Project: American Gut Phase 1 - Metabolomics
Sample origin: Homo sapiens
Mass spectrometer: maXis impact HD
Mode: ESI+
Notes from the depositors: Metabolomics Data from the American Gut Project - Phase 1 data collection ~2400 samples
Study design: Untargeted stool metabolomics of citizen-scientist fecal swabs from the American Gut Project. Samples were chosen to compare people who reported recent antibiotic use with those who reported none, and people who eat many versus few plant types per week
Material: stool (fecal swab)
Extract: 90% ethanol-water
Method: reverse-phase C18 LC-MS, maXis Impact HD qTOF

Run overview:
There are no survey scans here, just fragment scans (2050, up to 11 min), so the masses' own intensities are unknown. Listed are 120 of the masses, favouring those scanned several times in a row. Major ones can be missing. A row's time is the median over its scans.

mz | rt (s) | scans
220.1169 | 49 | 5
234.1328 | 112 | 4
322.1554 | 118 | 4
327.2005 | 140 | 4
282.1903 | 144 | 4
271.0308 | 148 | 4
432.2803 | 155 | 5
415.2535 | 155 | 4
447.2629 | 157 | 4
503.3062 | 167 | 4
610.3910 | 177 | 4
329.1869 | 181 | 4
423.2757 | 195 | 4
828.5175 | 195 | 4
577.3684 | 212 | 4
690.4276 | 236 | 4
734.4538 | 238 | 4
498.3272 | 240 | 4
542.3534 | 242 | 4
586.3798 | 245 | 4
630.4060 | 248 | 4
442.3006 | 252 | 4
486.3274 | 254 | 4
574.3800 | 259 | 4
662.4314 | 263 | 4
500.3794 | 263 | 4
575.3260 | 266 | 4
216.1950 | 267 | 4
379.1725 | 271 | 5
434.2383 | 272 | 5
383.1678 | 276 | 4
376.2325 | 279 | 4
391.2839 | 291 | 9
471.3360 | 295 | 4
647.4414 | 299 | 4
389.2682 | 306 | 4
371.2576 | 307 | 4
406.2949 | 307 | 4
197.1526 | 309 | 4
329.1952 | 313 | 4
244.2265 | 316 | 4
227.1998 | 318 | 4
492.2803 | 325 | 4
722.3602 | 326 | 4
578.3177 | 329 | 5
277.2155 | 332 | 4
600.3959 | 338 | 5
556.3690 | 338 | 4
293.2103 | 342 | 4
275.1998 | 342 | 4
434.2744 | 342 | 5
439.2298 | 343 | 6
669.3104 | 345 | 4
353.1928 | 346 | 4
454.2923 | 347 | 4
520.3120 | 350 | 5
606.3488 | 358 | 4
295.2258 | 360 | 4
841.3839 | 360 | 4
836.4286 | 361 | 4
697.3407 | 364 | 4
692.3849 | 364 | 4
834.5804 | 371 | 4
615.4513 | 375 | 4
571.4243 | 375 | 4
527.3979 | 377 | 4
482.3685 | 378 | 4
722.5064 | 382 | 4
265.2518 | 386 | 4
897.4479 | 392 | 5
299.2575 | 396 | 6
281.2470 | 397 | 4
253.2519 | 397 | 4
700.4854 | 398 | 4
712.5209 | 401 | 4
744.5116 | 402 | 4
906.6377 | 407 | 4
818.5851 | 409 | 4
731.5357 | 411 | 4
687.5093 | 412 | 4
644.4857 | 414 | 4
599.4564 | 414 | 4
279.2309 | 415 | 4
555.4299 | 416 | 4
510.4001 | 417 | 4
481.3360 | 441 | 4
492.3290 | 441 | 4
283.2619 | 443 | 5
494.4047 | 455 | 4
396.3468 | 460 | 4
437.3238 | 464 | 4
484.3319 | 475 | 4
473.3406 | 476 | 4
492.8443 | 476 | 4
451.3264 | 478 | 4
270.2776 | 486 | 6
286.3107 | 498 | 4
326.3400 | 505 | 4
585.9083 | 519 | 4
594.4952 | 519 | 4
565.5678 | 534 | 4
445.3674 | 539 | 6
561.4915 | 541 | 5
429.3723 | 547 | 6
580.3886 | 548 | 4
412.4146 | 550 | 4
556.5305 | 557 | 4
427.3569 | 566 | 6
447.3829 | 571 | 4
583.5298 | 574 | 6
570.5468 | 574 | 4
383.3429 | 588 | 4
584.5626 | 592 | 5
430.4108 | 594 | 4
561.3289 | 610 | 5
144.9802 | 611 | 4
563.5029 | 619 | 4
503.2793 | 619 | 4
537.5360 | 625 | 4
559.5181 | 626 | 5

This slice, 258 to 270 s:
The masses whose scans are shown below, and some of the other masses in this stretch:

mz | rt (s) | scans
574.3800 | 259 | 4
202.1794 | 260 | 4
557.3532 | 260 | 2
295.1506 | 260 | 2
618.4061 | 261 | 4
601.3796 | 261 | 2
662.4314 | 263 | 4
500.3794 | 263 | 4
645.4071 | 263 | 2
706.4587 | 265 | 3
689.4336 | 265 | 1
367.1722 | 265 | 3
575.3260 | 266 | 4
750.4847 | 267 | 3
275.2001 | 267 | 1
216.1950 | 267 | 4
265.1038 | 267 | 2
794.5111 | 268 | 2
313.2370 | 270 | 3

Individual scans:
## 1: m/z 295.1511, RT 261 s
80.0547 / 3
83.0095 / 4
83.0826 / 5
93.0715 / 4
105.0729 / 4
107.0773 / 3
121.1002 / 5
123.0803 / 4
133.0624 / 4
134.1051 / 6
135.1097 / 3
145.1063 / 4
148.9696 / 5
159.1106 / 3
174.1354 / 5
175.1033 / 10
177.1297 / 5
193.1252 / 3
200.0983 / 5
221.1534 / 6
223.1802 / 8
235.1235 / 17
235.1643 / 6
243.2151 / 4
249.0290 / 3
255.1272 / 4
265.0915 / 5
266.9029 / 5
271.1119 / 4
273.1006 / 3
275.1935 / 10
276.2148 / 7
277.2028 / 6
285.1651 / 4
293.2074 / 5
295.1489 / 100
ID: The ion is C14H24NaO5+. This scan alone may not settle the call.

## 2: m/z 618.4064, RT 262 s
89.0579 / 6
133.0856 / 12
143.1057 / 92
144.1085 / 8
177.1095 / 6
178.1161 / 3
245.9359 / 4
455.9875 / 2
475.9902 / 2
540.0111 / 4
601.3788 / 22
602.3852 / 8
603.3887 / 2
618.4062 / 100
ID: Precursor loses NH3 to 601.3788. Fragments with one fitting formula: 133.0856 C6H13O3+, 89.0579 C4H9O2+.

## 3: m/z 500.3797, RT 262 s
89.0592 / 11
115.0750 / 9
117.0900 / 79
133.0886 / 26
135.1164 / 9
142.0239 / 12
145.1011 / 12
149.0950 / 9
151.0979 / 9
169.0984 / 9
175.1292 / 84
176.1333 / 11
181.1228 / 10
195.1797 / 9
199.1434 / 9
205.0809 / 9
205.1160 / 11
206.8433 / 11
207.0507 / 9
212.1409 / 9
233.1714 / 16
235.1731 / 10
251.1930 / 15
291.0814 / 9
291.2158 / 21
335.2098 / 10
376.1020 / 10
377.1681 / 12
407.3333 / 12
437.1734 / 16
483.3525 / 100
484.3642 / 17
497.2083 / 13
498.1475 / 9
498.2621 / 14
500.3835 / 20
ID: Ion formula probably C24H54NO9+.

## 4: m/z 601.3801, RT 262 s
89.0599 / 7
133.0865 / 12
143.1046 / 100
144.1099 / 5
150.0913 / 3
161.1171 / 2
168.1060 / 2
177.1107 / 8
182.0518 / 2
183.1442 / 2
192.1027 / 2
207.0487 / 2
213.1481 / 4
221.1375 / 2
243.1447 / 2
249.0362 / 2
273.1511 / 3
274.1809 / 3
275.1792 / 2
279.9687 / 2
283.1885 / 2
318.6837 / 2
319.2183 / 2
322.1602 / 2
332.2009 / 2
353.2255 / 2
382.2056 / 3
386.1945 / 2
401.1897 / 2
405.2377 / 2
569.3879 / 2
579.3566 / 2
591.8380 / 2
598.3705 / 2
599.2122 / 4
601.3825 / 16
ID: Ion formula probably C28H57O13+. This scan alone may not settle the call.
Peaks:
  89.0599: C4H9O2+
  143.1046: C8H15O2+
Chance of each structure for C28H56O13 [M+H]+:
  11% CCC(C)(C)C(=O)OCCOCCOCCOCCOCCOCCOCCOCCOCCOCCOCCO
  3% CCCCCC(=O)OCCOCCOCCOCCOCCOCCOCCOCCOCCOCCOCCO
  86% something else

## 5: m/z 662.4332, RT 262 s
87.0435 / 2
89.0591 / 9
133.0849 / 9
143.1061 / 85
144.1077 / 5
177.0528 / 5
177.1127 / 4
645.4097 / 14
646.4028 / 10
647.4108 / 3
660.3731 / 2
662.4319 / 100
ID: [M+NH4]+ of C30H60O14, probably CCCCCC(=O)OCCOCCOCCOCCOCCOCCOCCOCCOCCOCCOCCOCCO.
Peaks:
  89.0591: C4H9O2+ from *CCOCCO
  133.0849: C6H13O3+ from *CCOCCOCCO
  143.1061: C8H15O2+ from *CCOC(=O)CCCCC
  177.0528: C10H9O3+
  662.4319: precursor
Chance of each structure for C30H60O14 [M+NH4]+:
  70% CCCCCC(=O)OCCOCCOCCOCCOCCOCCOCCOCCOCCOCCOCCOCCO
  30% something else

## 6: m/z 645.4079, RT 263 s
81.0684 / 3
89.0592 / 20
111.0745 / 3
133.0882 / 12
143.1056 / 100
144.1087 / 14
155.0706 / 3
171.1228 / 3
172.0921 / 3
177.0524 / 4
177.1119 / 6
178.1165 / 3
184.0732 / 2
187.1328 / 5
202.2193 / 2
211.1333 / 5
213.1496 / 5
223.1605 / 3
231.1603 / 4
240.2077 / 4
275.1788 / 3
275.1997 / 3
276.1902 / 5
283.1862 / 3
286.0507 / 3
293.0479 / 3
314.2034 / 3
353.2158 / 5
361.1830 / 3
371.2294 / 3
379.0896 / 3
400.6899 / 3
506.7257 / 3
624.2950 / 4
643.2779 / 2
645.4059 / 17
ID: Comes out with scan 5, and the two masses fit one molecule, C30H60O14, as [M+NH4]+ there and [M+H]+ here. Tentatively CCCCCC(=O)OCCOCCOCCOCCOCCOCCOCCOCCOCCOCCOCCOCCO (C30H60O14, [M+H]+).
Peaks:
  89.0592: C4H9O2+
  143.1056: C8H15O2+
  177.0524: C10H9O3+
  353.2158: C16H33O8+
  645.4059: precursor
Chance of each structure for C30H60O14 [M+H]+:
  57% CCCCCC(=O)OCCOCCOCCOCCOCCOCCOCCOCCOCCOCCOCCOCCO
  43% something else

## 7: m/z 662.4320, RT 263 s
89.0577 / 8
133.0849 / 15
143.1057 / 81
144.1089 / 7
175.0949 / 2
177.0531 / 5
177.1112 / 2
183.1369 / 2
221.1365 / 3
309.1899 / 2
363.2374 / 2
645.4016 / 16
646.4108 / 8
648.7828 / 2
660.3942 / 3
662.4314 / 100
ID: [M+NH4]+ of C30H60O14, probably CCCCCC(=O)OCCOCCOCCOCCOCCOCCOCCOCCOCCOCCOCCOCCO. Likely class: Fatty Acyls.
Peaks:
  133.0849: C6H13O3+ from *CCOCCOCCO
  143.1057: C8H15O2+ from *CCOC(=O)CCCCC
  177.0531: C10H9O3+
  645.4016: C30H61O14+
  662.4314: precursor
Chance of each structure for C30H60O14 [M+NH4]+:
  70% CCCCCC(=O)OCCOCCOCCOCCOCCOCCOCCOCCOCCOCCOCCOCCO
  30% something else

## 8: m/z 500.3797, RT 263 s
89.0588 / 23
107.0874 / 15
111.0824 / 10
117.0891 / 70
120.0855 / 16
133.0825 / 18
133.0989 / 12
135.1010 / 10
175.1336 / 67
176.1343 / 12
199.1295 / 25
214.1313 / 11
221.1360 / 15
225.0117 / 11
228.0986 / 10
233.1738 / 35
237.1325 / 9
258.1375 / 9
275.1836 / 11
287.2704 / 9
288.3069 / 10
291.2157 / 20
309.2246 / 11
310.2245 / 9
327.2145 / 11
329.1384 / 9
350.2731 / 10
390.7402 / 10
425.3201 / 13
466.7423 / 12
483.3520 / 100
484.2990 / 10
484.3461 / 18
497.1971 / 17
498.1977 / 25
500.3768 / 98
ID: Ion formula probably C24H54NO9+. This scan alone may not settle the call.
Peaks:
  89.0588: C4H9O2+
  117.0891: C6H13O2+
  133.0989: C10H13+
  135.1010: C6H15O3+
  175.1336: C12H17N+•
  221.1360: C10H21O5+
  233.1738: C12H25O4+
  237.1325: C10H21O6+
  275.1836: C14H27O5+
  309.2246: C15H33O6+
  483.3520: C24H51O9+
  484.3461: C23H50NO9+
  500.3768: precursor

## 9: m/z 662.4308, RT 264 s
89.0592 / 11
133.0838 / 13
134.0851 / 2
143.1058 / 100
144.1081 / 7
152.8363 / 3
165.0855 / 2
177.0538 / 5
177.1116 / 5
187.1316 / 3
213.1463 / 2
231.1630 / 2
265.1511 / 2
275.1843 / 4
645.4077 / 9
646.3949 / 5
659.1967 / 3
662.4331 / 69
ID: Fragments with one fitting formula: 89.0592 C4H9O2+. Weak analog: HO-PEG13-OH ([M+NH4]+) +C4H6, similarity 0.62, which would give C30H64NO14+.

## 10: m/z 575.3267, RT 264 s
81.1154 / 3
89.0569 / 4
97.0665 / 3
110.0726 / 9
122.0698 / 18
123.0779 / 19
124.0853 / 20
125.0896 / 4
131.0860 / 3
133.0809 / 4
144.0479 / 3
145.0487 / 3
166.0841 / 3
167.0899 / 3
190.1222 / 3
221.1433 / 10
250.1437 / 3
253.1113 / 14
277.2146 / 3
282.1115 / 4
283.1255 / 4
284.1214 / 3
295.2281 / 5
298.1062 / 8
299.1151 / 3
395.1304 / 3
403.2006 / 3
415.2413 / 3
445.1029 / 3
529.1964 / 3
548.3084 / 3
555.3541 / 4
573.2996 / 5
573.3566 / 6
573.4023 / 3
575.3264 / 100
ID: Fragments with one fitting formula: 124.0853 C6H10N3+, 122.0698 C6H8N3+.

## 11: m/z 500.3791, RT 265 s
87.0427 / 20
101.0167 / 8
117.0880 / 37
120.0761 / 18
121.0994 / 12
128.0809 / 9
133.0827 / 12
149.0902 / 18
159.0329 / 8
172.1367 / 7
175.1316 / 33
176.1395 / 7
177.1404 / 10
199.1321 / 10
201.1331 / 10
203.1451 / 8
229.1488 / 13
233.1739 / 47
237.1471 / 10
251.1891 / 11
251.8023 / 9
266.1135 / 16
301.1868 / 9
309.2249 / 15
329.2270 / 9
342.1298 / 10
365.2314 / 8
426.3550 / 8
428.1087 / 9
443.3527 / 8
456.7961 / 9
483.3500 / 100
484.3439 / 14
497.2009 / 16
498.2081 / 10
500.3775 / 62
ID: [M+NH4]+ of C24H50O9, probably PPG (8), CC(O)COC(C)COC(C)COC(C)COC(C)COC(C)COC(C)COC(C)CO. This scan alone may not settle the call.
Peaks:
  87.0427: C4H7O2+
  121.0994: C9H13+
  175.1316: C9H19O3+
  199.1321: C11H19O3+
  233.1739: C12H25O4+
  237.1471: C14H21O3+
  309.2249: C15H33O6+
  483.3500: C24H51O9+
  484.3439: C23H50NO9+
  500.3775: precursor
Chance of each structure for C24H50O9 [M+NH4]+:
  74% PPG (8), CC(O)COC(C)COC(C)COC(C)COC(C)COC(C)COC(C)COC(C)CO
  26% something else

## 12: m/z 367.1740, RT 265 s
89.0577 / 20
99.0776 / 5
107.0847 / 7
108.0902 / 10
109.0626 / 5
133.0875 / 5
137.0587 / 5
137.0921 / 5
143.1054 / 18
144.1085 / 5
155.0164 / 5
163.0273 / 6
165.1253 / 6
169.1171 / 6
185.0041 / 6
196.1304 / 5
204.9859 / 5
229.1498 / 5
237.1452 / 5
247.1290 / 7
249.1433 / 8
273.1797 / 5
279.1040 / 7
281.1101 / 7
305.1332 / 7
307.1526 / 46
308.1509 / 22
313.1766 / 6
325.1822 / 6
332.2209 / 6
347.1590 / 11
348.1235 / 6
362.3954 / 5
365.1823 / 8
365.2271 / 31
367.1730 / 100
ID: Precursor loses C2H4O2 to 307.1526. Fragments with one fitting formula: 107.0847 C8H11+.

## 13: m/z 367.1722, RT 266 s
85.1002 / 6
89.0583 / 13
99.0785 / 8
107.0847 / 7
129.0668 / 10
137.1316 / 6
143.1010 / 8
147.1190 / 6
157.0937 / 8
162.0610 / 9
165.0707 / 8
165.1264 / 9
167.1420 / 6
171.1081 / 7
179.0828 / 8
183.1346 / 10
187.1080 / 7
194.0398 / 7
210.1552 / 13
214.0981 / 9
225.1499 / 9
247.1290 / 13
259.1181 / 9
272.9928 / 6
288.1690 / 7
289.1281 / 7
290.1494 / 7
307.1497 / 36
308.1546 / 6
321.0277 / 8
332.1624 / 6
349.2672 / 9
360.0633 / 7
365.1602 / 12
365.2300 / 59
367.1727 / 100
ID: Ion formula probably C17H28NaO7+. This scan alone may not settle the call.

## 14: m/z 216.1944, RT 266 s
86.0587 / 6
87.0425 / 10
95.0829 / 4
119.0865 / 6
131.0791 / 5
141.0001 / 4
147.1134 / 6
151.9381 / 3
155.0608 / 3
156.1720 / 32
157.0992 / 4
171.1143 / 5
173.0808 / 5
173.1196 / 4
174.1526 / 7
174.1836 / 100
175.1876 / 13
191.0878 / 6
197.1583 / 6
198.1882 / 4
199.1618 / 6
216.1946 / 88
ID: C12H26NO2+; most likely C12H25NO2 as [M+H]+. No structure assigned. This scan alone may not settle the call.
Peaks:
  86.0587: C4H8NO+
  87.0425: C4H7O2+
  174.1836: C10H24NO+
  216.1946: precursor
Chance of each structure for C12H25NO2 [M+H]+:
  13% CC(=O)NCCCCCCCCCCO (in silico)
  4% CCCCCCCCN(CCO)C(C)=O (in silico)
  83% something else

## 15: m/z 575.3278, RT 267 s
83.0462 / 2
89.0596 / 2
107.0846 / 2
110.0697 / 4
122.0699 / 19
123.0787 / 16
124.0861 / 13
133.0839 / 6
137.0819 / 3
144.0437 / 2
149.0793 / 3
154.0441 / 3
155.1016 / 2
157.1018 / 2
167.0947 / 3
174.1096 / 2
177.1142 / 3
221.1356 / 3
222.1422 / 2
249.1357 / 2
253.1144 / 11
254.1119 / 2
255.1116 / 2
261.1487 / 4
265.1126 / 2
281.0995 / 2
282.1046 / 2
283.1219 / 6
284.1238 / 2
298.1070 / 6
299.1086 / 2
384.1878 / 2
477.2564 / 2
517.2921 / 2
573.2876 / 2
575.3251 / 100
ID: Fragments with one fitting formula: 110.0697 C5H8N3+, 107.0846 C8H11+, 89.0596 C4H9O2+. Possible markers: 110.0697 (histidine immonium).

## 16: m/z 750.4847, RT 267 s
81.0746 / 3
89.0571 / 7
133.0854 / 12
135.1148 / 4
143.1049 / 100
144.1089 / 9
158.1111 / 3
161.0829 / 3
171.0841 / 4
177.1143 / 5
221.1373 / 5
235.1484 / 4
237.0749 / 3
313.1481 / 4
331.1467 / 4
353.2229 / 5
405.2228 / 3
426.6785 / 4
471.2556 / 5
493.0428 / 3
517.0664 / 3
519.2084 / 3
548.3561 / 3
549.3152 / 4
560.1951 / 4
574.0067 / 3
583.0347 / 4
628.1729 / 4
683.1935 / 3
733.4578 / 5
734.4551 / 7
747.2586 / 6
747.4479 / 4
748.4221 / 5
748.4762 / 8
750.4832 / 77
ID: C34H72NO16+; most likely C34H68O16 as [M+NH4]+. No structure assigned. This scan alone may not settle the call.
Peaks:
  133.0854: C6H13O3+
  143.1049: C8H15O2+
  221.1373: C10H21O5+
  353.2229: C27H29+
Chance of each structure for C34H68O16 [M+NH4]+:
  16% CCCCCC(=O)OCCOCCOCCOCCOCCOCCOCCOCCOCCOCCOCCOCCOCCOCCO (in silico)
  84% something else

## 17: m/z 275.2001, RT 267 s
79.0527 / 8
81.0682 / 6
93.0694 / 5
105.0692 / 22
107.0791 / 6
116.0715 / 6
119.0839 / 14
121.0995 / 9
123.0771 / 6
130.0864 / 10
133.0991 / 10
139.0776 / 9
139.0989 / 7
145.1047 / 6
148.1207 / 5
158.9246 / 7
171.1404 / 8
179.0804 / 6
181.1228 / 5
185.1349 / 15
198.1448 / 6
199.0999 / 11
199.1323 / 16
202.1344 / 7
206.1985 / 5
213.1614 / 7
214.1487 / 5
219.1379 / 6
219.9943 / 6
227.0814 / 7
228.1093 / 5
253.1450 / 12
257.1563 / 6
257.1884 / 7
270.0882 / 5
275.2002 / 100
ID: The ion is C18H27O2+.

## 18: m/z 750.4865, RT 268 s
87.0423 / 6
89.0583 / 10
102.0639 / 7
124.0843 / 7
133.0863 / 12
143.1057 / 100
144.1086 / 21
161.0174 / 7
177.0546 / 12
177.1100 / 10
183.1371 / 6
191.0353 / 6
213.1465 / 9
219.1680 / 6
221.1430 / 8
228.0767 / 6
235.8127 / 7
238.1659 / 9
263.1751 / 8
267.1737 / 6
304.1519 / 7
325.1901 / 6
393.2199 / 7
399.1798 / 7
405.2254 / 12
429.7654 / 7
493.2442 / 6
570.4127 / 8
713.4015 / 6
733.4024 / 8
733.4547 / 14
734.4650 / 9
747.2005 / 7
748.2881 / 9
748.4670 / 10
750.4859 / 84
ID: Precursor loses NH3 to 733.4547. Fragments with one fitting formula: 89.0583 C4H9O2+, 87.0423 C4H7O2+.

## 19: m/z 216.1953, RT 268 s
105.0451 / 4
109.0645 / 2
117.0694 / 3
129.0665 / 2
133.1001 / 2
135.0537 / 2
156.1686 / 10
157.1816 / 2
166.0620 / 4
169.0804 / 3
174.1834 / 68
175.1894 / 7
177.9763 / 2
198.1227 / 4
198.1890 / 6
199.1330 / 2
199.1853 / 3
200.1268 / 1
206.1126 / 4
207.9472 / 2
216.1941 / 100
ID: C12H26NO2+; most likely C12H25NO2 as [M+H]+. No structure assigned. This scan alone may not settle the call.
Peaks:
  174.1834: C10H24NO+
  216.1941: precursor

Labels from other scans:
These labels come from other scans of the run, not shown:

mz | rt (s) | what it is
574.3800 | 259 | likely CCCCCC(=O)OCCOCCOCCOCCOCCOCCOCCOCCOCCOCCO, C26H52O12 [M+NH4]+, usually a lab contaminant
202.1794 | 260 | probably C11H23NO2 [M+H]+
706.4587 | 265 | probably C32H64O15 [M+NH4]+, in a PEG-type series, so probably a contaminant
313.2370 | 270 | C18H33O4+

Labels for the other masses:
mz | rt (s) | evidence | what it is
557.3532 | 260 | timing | probably [M+H]+ of the molecule that gives 574.3800 (likely CCCCCC(=O)OCCOCCOCCOCCOCCOCCOCCOCCOCCOCCO), usually a lab contaminant
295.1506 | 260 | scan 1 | probably C14H24NaO5+
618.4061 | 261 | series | likely a PEG-type polymer or detergent, one of a series 44.026 Da apart in neutral mass
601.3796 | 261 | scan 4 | tentatively C28H57O13+
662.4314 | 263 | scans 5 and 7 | likely CCCCCC(=O)OCCOCCOCCOCCOCCOCCOCCOCCOCCOCCOCCOCCO, C30H60O14 [M+NH4]+, usually a lab contaminant
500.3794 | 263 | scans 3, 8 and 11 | likely PPG (8), C24H50O9 [M+NH4]+, usually a lab contaminant
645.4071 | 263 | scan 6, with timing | probably [M+H]+ of the molecule that gives 662.4314 (C30H60O14), usually a lab contaminant
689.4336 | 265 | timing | probably [M+H]+ of the molecule that gives 706.4587 (C32H64O15), in a PEG-type series, so probably a contaminant
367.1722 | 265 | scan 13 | tentatively C17H28NaO7+
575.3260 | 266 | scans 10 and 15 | unassigned
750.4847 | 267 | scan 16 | probably C34H68O16 [M+NH4]+, in a PEG-type series, so probably a contaminant
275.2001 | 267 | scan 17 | probably C18H27O2+
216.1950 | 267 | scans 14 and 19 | probably C12H25NO2 [M+H]+
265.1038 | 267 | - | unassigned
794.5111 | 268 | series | likely a PEG-type polymer or detergent, one of a series 44.026 Da apart in neutral mass

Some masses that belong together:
- At 259 s, 2 masses probably come from one molecule, likely CCCCCC(=O)OCCOCCOCCOCCOCCOCCOCCOCCOCCOCCO (C26H52O12), usually a lab contaminant: 574.3800 [M+NH4]+ and 557.3532 [M+H]+.
- At 263 s, 2 masses probably come from one molecule, likely CCCCCC(=O)OCCOCCOCCOCCOCCOCCOCCOCCOCCOCCOCCOCCO (C30H60O14), usually a lab contaminant: 662.4314 [M+NH4]+ and 645.4071 [M+H]+.
- At 265 s, 2 masses probably come from one molecule, C32H64O15, in a PEG-type series, so probably a contaminant: 706.4587 [M+NH4]+ and 689.4336 [M+H]+.